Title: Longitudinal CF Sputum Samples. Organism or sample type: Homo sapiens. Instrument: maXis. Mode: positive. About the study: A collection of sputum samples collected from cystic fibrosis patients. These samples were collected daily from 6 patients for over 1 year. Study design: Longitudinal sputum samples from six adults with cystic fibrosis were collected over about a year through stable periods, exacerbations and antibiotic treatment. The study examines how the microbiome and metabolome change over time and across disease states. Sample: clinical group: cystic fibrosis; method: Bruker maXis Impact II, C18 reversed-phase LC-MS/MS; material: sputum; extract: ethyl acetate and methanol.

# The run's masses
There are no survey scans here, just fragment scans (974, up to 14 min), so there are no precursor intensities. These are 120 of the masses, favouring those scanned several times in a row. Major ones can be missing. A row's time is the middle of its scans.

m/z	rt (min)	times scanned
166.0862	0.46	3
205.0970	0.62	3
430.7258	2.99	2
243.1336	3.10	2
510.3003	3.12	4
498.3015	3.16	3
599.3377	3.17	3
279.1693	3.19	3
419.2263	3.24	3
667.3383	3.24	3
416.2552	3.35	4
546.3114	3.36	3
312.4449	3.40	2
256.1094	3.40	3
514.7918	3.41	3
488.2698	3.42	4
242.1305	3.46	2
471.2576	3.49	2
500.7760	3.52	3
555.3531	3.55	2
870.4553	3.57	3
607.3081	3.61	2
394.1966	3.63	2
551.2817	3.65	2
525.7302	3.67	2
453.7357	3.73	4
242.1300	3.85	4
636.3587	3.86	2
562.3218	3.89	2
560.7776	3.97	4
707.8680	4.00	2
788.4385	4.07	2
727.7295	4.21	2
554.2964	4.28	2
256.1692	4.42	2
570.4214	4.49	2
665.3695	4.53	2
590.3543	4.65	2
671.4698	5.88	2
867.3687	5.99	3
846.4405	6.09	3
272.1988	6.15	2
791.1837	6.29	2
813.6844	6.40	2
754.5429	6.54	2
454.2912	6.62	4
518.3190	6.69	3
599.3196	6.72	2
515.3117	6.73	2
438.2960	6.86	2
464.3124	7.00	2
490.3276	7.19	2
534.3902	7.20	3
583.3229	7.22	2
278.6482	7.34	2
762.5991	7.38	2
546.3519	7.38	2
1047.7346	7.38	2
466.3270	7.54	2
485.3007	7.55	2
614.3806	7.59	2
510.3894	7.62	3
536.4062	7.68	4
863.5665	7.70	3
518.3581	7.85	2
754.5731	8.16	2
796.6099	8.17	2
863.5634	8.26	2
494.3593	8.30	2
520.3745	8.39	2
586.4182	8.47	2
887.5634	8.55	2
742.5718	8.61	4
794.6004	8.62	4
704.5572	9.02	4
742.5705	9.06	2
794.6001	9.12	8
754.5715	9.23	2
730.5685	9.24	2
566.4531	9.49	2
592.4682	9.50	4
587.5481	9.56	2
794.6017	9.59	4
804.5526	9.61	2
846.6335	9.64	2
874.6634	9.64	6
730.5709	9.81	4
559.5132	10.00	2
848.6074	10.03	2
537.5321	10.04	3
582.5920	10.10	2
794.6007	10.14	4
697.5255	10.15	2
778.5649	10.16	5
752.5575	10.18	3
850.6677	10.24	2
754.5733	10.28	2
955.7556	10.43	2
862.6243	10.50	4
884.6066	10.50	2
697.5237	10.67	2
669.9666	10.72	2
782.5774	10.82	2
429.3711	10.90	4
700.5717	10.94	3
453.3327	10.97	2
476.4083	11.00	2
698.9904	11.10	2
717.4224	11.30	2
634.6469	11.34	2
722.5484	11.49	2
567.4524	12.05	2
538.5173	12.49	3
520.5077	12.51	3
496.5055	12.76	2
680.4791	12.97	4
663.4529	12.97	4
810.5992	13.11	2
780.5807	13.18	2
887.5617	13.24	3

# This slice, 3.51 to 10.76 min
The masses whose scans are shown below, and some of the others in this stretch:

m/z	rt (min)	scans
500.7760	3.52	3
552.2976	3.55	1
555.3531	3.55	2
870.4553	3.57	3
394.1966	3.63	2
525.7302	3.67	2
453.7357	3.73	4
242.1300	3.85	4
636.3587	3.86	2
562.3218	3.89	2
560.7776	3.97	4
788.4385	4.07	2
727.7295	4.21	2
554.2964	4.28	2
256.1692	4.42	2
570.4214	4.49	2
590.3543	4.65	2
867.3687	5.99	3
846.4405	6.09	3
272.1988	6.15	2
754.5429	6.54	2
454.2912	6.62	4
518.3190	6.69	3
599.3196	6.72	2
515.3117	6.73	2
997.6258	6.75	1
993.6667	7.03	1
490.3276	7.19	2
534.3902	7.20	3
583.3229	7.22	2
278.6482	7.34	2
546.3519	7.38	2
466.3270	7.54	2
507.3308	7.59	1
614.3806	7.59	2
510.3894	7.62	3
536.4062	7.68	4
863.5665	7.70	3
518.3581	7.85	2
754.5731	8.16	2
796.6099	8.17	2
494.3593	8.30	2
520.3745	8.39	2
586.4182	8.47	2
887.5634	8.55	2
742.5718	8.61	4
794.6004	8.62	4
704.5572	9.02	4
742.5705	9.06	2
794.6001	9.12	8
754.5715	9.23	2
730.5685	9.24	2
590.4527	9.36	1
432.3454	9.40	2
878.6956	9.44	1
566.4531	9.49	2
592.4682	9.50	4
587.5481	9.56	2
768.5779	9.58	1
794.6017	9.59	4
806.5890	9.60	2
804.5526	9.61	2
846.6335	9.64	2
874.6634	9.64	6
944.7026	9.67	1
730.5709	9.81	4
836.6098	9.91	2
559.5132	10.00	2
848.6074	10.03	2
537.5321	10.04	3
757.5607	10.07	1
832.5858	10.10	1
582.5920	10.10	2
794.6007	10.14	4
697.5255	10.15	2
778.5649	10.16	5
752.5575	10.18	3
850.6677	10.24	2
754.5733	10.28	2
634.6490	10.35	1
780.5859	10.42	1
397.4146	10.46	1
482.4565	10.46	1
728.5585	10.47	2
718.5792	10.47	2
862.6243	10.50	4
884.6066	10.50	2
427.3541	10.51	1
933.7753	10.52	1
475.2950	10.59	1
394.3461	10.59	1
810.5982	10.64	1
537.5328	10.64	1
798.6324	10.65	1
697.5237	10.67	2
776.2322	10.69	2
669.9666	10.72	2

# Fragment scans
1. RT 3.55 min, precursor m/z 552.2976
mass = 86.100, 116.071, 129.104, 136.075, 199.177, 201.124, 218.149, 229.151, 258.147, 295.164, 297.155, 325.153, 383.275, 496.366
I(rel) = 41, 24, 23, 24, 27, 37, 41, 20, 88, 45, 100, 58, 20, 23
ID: Ion formula probably C26H42N5O8+. This scan alone may not settle the call.
Peak assignments:
  m/z 218.149 C9H20N3O3+
  m/z 201.124 C9H17N2O3+
  m/z 136.075 C8H10NO+
  m/z 116.071 C5H10NO2+

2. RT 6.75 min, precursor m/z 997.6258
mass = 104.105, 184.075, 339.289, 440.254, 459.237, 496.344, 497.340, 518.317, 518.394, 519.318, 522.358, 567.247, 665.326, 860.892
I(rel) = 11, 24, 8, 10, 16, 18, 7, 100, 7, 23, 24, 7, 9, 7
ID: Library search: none. No confident formula.

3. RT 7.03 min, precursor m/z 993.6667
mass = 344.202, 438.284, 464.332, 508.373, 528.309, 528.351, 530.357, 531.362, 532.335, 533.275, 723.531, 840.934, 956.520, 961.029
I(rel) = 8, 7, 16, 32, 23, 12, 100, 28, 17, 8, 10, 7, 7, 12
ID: Ion formula probably C54H98KO13+. Another ion of the same compound would help confirm this. Much of the strong signal is not assigned to this ion.

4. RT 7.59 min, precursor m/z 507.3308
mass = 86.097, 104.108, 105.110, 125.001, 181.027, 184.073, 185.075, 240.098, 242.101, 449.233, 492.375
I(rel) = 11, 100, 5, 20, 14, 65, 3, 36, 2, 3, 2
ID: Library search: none. No confident formula. Small ions: 104.108 C5H14NO+, 86.097 C5H12N+. Possible markers: 104.108 (choline).

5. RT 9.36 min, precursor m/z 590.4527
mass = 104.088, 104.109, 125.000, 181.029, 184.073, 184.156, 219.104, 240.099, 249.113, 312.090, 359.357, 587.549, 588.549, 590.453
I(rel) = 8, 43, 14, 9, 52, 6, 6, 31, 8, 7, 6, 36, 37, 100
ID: Likely the lipid LPC O-24:2 (C32H64NO6P, [M+H]+).

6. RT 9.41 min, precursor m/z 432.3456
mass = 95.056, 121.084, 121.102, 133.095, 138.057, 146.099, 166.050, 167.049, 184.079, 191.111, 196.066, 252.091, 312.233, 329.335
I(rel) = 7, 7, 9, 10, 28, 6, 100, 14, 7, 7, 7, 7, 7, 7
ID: Ion formula probably C27H46NO3+. This scan alone may not settle the call.
Peak assignments:
  m/z 167.049 C12H7O+
  m/z 166.050 C8H8NO3+
  m/z 121.102 C9H13+

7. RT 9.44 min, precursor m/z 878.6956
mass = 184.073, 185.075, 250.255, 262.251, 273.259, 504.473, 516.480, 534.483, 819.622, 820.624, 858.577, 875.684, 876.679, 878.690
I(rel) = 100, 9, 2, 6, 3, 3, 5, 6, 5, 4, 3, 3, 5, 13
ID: Likely the lipid PC O-44:5 (C52H96NO7P, [M+H]+).
Peak assignments:
  m/z 819.622 C49H88O7P+
  m/z 516.480 C34H62NO2+

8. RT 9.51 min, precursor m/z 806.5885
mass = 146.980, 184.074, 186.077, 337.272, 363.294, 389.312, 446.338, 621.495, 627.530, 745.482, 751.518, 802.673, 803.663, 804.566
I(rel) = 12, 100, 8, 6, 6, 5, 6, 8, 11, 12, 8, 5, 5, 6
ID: Ion formula probably C43H85NO10P+. Class: Glycerophospholipids.
Peak assignments:
  m/z 446.338 C24H49NO4P+
  m/z 146.980 C3HNO6+•

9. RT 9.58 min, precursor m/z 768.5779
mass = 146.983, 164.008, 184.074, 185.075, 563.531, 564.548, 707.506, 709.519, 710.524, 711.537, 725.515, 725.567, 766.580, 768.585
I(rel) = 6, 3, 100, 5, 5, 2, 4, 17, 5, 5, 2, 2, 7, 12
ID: Ion formula probably C44H81NO7P+. The selected precursor is its M+2 isotope peak.

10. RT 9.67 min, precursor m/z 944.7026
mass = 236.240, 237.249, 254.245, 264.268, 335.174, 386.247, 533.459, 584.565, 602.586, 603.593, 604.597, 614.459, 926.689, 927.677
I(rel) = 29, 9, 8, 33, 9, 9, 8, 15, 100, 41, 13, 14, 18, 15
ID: A weak lead: Hex2Cer 40:2;O2, C52H97NO13, [M+H]+.
Peak assignments:
  m/z 927.677 C52H95O13+
  m/z 926.689 C52H96NO12+
  m/z 602.586 C40H76NO2+
  m/z 584.565 C36H74NO4+
  m/z 533.459 C34H61O4+
  m/z 386.247 C27H32NO+
  m/z 264.268 C18H34N+

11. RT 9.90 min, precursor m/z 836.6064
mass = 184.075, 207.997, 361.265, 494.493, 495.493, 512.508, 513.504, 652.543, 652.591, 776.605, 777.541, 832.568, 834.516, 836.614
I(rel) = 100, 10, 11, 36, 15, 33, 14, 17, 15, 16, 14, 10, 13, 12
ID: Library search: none. No confident formula. Losses from the precursor: C12H20O10 to 512.508.

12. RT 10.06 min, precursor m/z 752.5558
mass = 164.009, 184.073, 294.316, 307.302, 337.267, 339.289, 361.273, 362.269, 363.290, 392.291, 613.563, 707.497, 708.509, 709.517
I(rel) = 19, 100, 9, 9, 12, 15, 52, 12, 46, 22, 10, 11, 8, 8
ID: Ion formula probably C43H79NO7P+. Class: Glycerophospholipids.
Peak assignments:
  m/z 709.517 C41H74O7P+
  m/z 392.291 C20H43NO4P+
  m/z 363.290 C23H39O3+
  m/z 362.269 C22H36NO3+
  m/z 361.273 C23H37O3+
  m/z 339.289 C21H39O3+
  m/z 307.302 C21H39O+
  m/z 294.316 C20H40N+

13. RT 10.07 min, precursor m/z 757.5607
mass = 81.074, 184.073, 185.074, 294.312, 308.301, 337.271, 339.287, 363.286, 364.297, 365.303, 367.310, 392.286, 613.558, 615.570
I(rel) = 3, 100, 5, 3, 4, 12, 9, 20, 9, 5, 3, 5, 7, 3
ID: Ion formula probably C42H79NO8P+. The selected precursor is its M+1 isotope peak.

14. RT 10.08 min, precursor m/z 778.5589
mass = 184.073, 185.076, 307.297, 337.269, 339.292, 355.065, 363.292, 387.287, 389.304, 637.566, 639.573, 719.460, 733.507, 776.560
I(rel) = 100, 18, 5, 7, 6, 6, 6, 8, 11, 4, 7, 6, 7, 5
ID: Ion formula probably C41H81NO10P+. Class: Glycerophospholipids.
Peak assignments:
  m/z 733.507 C39H74O10P+
  m/z 389.304 C25H41O3+

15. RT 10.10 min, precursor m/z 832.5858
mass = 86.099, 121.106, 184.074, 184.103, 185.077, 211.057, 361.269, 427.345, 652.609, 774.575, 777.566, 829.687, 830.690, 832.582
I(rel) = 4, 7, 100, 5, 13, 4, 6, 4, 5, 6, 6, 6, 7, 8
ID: Likely formula C48H82NO8P ([M+H]+, ion C48H83NO8P+). Class: Glycerophospholipids.

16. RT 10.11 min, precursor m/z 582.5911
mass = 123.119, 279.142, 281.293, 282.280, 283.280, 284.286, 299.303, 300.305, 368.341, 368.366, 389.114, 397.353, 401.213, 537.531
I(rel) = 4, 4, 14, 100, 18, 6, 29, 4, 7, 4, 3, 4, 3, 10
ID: Ion formula probably C36H76N3O2+. Another ion of the same compound would help confirm this.
Peak assignments:
  m/z 282.280 C18H36NO+

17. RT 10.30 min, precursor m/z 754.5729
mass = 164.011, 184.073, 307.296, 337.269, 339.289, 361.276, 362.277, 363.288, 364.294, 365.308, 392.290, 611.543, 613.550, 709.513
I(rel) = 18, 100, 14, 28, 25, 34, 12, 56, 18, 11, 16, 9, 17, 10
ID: Ion formula probably C43H81NO7P+. Class: Glycerophospholipids.
Peak assignments:
  m/z 611.543 C41H71O3+
  m/z 363.288 C23H39O3+
  m/z 361.276 C23H37O3+
  m/z 339.289 C21H39O3+
  m/z 164.011 C4H7NO4P+

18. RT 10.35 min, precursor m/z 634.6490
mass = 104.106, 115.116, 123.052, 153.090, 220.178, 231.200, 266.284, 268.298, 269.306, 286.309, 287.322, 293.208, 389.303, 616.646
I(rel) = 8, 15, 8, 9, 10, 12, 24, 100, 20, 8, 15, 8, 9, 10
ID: Ion formula probably C42H84NO2+. This scan alone may not settle the call.

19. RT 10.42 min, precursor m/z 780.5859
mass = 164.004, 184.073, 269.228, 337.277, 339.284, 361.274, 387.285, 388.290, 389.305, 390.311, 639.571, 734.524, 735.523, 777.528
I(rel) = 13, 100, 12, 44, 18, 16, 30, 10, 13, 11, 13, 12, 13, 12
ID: Ion formula probably C45H83NO7P+. Class: Glycerophospholipids.
Peak assignments:
  m/z 734.524 C43H75O7P+•
  m/z 639.571 C43H75O3+
  m/z 389.305 C25H41O3+
  m/z 361.274 C23H37O3+
  m/z 269.228 C20H29+

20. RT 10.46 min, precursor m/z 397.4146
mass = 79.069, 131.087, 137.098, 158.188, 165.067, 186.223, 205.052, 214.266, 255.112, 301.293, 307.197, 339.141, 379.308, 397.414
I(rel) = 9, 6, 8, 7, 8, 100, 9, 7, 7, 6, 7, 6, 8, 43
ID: Ion formula probably C25H53N2O+. This scan alone may not settle the call.
Peak assignments:
  m/z 397.414 C25H53N2O+ (precursor)
  m/z 186.223 C12H28N+
Ranked candidates for C25H52N2O [M+H]+:
  1,3-didodecylurea, CCCCCCCCCCCCNC(=O)NCCCCCCCCCCCC: 30%
  not listed: 70%

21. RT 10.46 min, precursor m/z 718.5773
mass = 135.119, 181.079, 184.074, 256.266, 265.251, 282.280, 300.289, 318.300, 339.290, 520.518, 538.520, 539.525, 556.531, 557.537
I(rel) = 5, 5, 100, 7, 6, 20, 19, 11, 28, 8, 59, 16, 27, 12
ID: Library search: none. No confident formula. Losses from the precursor: C6H10O5 to 556.531, C6H12O6 to 538.520.

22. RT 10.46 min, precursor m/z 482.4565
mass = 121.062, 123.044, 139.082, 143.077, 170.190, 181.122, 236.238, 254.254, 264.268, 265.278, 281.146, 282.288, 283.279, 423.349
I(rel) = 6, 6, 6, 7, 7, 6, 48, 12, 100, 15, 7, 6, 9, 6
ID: A weak lead: Cer 30:1;O2, C30H59NO3, [M+H]+. This scan alone may not settle the call.
Peak assignments:
  m/z 264.268 C18H34N+
  m/z 236.238 C16H30N+
  m/z 181.122 C11H17O2+
  m/z 170.190 C11H24N+
  m/z 123.044 C7H7O2+

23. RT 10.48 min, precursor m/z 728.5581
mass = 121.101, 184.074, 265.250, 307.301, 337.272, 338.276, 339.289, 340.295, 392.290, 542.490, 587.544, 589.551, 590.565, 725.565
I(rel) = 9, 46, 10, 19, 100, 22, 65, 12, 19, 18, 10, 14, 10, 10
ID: The ion is C41H79NO7P+.

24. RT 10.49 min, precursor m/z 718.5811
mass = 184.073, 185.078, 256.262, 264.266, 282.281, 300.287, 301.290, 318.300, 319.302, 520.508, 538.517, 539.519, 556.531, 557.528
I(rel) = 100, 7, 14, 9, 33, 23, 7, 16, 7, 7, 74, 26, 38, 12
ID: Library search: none. No confident formula. Losses from the precursor: C6H10O5 to 556.531, C6H12O6 to 538.517.

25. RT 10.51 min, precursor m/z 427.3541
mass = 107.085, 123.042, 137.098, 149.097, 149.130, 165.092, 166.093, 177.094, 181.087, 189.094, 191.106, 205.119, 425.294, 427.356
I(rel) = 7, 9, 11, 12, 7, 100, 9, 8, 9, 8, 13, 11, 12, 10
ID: Likely formula C29H46O2 ([M+H]+, ion C29H47O2+). Class: Prenol lipids.
Peak assignments:
  m/z 427.356 C29H47O2+ (precursor)
  m/z 191.106 C12H15O2+
  m/z 165.092 C10H13O2+
  m/z 149.097 C10H13O+
  m/z 107.085 C8H11+
Ranked candidates for C29H46O2 [M+H]+:
  CC(C)=CCCC(C)=CCCC(C)CCCC1(C)CCc2c(C)c(O)c(C)c(C)c2O1: 10%
  not listed: 90%

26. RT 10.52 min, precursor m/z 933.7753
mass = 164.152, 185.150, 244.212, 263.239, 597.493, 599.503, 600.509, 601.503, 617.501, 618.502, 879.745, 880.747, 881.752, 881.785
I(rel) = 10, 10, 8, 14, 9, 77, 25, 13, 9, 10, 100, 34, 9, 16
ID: Ion formula probably C57H105O9+.
Peak assignments:
  m/z 879.745 C57H99O6+
  m/z 617.501 C35H69O8+
  m/z 601.503 C35H69O7+
  m/z 599.503 C39H67O4+
  m/z 263.239 C18H31O+

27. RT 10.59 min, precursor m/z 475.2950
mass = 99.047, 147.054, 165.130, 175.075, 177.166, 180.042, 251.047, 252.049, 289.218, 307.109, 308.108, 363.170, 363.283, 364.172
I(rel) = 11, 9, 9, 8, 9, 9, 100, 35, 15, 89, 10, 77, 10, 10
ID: [M+H]+ of C28H43O4P; best candidate, uncertain: bis(2,4-ditert-butylphenyl) hydrogen phosphate, CC(C)(C)c1ccc(OP(=O)(O)Oc2ccc(C(C)(C)C)cc2C(C)(C)C)c(C(C)(C)C)c1. Class: Organic phosphoric acids and derivatives. This scan alone may not settle the call.
Peak assignments:
  m/z 307.109 C16H20O4P+
  m/z 251.047 C12H12O4P+
Ranked candidates for C28H43O4P [M+H]+:
  bis(2,4-ditert-butylphenyl) hydrogen phosphate, CC(C)(C)c1ccc(OP(=O)(O)Oc2ccc(C(C)(C)C)cc2C(C)(C)C)c(C(C)(C)C)c1: 52%
  not listed: 48%

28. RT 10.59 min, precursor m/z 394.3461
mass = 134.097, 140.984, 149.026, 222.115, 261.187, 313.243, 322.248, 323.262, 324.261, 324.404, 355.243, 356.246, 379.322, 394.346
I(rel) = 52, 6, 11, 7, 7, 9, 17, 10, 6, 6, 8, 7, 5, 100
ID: Likely DODPA, CC(C)(C)CC(C)(C)c1ccc(Nc2ccc(C(C)(C)CC(C)(C)C)cc2)cc1 (C28H43N, [M+H]+).

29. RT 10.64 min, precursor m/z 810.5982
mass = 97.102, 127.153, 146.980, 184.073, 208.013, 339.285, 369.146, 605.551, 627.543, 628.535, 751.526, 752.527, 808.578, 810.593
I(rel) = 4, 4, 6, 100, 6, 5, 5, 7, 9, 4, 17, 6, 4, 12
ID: Likely the lipid PC 38:4 (C46H84NO8P, [M+H]+).
Peak assignments:
  m/z 810.593 C46H85NO8P+ (precursor)
  m/z 751.526 C43H76O8P+
  m/z 605.551 C39H73O4+
  m/z 369.146 C18H26O6P+
  m/z 97.102 C7H13+

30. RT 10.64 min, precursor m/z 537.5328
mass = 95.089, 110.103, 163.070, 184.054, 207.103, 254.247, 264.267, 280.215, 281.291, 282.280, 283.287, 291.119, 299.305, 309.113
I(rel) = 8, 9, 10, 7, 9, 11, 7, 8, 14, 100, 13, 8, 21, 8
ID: Ion formula probably C34H69N2O2+.
Peak assignments:
  m/z 299.305 C18H39N2O+
  m/z 282.280 C18H36NO+
  m/z 254.247 C16H32NO+
Ranked candidates for C34H68N2O2 [M+H]+:
  N-[2-(hexadecanoylamino)ethyl]hexadecanamide, CCCCCCCCCCCCCCCC(=O)NCCNC(=O)CCCCCCCCCCCCCCC: 31%
  2-hexyl-N-[2-(2-hexyldecanoylamino)ethyl]decanamide, CCCCCCCCC(CCCCCC)C(=O)NCCNC(=O)C(CCCCCC)CCCCCCCC: 4%
  not listed: 65%

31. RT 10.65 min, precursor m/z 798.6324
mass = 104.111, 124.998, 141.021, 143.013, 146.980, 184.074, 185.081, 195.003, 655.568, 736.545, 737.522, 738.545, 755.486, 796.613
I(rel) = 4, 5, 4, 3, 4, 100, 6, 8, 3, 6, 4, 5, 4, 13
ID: Likely the lipid PC O-38:3 (C46H88NO7P, [M+H]+).

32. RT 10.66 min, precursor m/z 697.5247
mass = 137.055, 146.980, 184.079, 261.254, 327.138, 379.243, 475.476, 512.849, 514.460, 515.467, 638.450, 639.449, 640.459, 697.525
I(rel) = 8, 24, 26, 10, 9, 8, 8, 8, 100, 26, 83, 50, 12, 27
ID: Likely the lipid SM 32:1;O2 (C37H75N2O6P, [M+Na]+).
Peak assignments:
  m/z 697.525 C37H75N2NaO6P+ (precursor)
  m/z 639.449 C33H65N2NaO6P+
  m/z 638.450 C34H66NNaO6P+
  m/z 261.254 C14H33N2O2+

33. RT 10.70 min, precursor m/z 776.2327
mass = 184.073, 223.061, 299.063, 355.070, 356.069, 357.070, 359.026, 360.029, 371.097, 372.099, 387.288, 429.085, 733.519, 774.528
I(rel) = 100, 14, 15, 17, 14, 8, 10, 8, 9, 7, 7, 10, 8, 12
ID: Reads as siloxane background ion. This scan alone may not settle the call.

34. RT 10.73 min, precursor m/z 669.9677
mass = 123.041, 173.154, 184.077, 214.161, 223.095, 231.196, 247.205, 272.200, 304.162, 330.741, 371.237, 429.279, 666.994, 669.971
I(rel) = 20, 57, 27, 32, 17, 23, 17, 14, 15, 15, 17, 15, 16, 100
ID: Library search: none. No confident formula.

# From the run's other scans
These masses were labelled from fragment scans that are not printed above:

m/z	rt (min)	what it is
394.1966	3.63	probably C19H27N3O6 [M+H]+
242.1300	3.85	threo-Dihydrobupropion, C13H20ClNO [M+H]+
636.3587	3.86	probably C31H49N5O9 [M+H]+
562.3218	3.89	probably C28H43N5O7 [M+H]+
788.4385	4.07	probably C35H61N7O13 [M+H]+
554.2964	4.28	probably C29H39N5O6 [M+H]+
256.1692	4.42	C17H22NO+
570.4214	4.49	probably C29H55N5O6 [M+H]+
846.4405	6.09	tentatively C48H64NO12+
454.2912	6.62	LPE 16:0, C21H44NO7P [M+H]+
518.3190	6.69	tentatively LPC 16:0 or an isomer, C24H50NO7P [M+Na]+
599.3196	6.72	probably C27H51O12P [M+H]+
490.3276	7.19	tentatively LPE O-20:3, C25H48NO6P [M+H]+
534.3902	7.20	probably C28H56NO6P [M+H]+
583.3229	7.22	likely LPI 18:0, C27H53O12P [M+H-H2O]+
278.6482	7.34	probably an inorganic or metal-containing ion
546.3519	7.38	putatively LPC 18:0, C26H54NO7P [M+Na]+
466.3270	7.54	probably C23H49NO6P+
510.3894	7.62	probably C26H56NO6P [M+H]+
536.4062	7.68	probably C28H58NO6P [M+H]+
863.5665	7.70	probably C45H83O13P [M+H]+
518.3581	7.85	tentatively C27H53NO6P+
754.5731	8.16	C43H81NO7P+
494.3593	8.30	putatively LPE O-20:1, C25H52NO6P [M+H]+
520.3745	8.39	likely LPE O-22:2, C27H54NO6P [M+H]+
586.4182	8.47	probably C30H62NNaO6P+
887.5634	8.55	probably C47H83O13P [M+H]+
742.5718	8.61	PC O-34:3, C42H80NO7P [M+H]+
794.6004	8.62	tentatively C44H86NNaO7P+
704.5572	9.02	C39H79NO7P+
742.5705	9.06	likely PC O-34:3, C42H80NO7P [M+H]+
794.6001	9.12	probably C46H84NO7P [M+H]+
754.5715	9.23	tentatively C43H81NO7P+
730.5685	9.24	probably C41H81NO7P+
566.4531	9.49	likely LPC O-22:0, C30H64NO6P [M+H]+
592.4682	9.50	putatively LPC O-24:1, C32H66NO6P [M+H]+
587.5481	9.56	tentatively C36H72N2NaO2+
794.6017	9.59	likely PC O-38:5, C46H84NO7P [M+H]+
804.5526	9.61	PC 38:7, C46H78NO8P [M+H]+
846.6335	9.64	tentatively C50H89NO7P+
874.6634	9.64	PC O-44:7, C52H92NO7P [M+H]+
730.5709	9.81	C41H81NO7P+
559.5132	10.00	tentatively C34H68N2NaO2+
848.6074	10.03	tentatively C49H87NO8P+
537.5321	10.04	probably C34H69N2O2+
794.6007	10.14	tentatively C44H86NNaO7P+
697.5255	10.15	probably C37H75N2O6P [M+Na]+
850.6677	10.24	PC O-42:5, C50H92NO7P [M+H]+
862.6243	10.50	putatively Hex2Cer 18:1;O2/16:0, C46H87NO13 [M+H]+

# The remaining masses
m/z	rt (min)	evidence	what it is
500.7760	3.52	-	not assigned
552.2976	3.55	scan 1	tentatively C26H42N5O8+
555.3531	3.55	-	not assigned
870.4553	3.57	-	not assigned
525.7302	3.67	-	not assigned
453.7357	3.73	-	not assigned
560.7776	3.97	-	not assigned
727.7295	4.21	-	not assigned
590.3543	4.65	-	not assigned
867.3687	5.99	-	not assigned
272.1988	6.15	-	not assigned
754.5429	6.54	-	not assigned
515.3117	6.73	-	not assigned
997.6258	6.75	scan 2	not assigned
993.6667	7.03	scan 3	tentatively C54H98KO13+ (the spectrum may be mixed)
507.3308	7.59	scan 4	not assigned
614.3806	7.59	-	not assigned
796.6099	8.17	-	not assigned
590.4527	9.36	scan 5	likely LPC O-24:2, C32H64NO6P [M+H]+
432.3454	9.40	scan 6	tentatively C27H46NO3+
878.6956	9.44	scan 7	likely PC O-44:5, C52H96NO7P [M+H]+
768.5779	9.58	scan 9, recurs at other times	perhaps an isotope peak of C44H81NO7P+ (perhaps background, or a peak's tail)
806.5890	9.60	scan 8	tentatively C43H85NO10P+
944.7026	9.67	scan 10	tentatively Hex2Cer 40:2;O2, C52H97NO13 [M+H]+
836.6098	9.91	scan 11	not assigned
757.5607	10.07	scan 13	perhaps an isotope peak of C42H79NO8P+
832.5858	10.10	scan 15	probably C48H82NO8P [M+H]+
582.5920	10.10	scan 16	tentatively C36H76N3O2+
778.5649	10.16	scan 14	tentatively C41H81NO10P+
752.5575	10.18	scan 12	tentatively C43H79NO7P+
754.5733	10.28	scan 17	tentatively C43H81NO7P+
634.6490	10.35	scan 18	tentatively C42H84NO2+
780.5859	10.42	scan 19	tentatively C45H83NO7P+
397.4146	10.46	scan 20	tentatively C25H53N2O+
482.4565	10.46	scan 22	tentatively Cer 30:1;O2, C30H59NO3 [M+H]+
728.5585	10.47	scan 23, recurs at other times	probably C41H79NO7P+ (perhaps background, or a peak's tail)
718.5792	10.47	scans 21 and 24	not assigned
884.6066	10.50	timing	probably [M+Na]+ of the molecule that gives 862.6243 (putatively Hex2Cer 18:1;O2/16:0)
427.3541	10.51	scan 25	probably C29H46O2 [M+H]+
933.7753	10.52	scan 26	tentatively C57H105O9+
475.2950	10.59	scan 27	tentatively bis(2,4-ditert-butylphenyl) hydrogen phosphate, C28H43O4P [M+H]+, usually a lab contaminant
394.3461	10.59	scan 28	likely DODPA, C28H43N [M+H]+, usually a lab contaminant
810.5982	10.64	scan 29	likely PC 38:4, C46H84NO8P [M+H]+
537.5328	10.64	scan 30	tentatively C34H69N2O2+
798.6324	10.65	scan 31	likely PC O-38:3, C46H88NO7P [M+H]+
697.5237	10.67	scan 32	likely SM 32:1;O2, C37H75N2O6P [M+Na]+
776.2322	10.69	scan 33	probably a siloxane background ion
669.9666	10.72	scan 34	not assigned

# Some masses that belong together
- At 10.50 min, 2 masses probably come from one molecule, putatively Hex2Cer 18:1;O2/16:0 (C46H87NO13): 862.6243 [M+H]+ and 884.6066 [M+Na]+.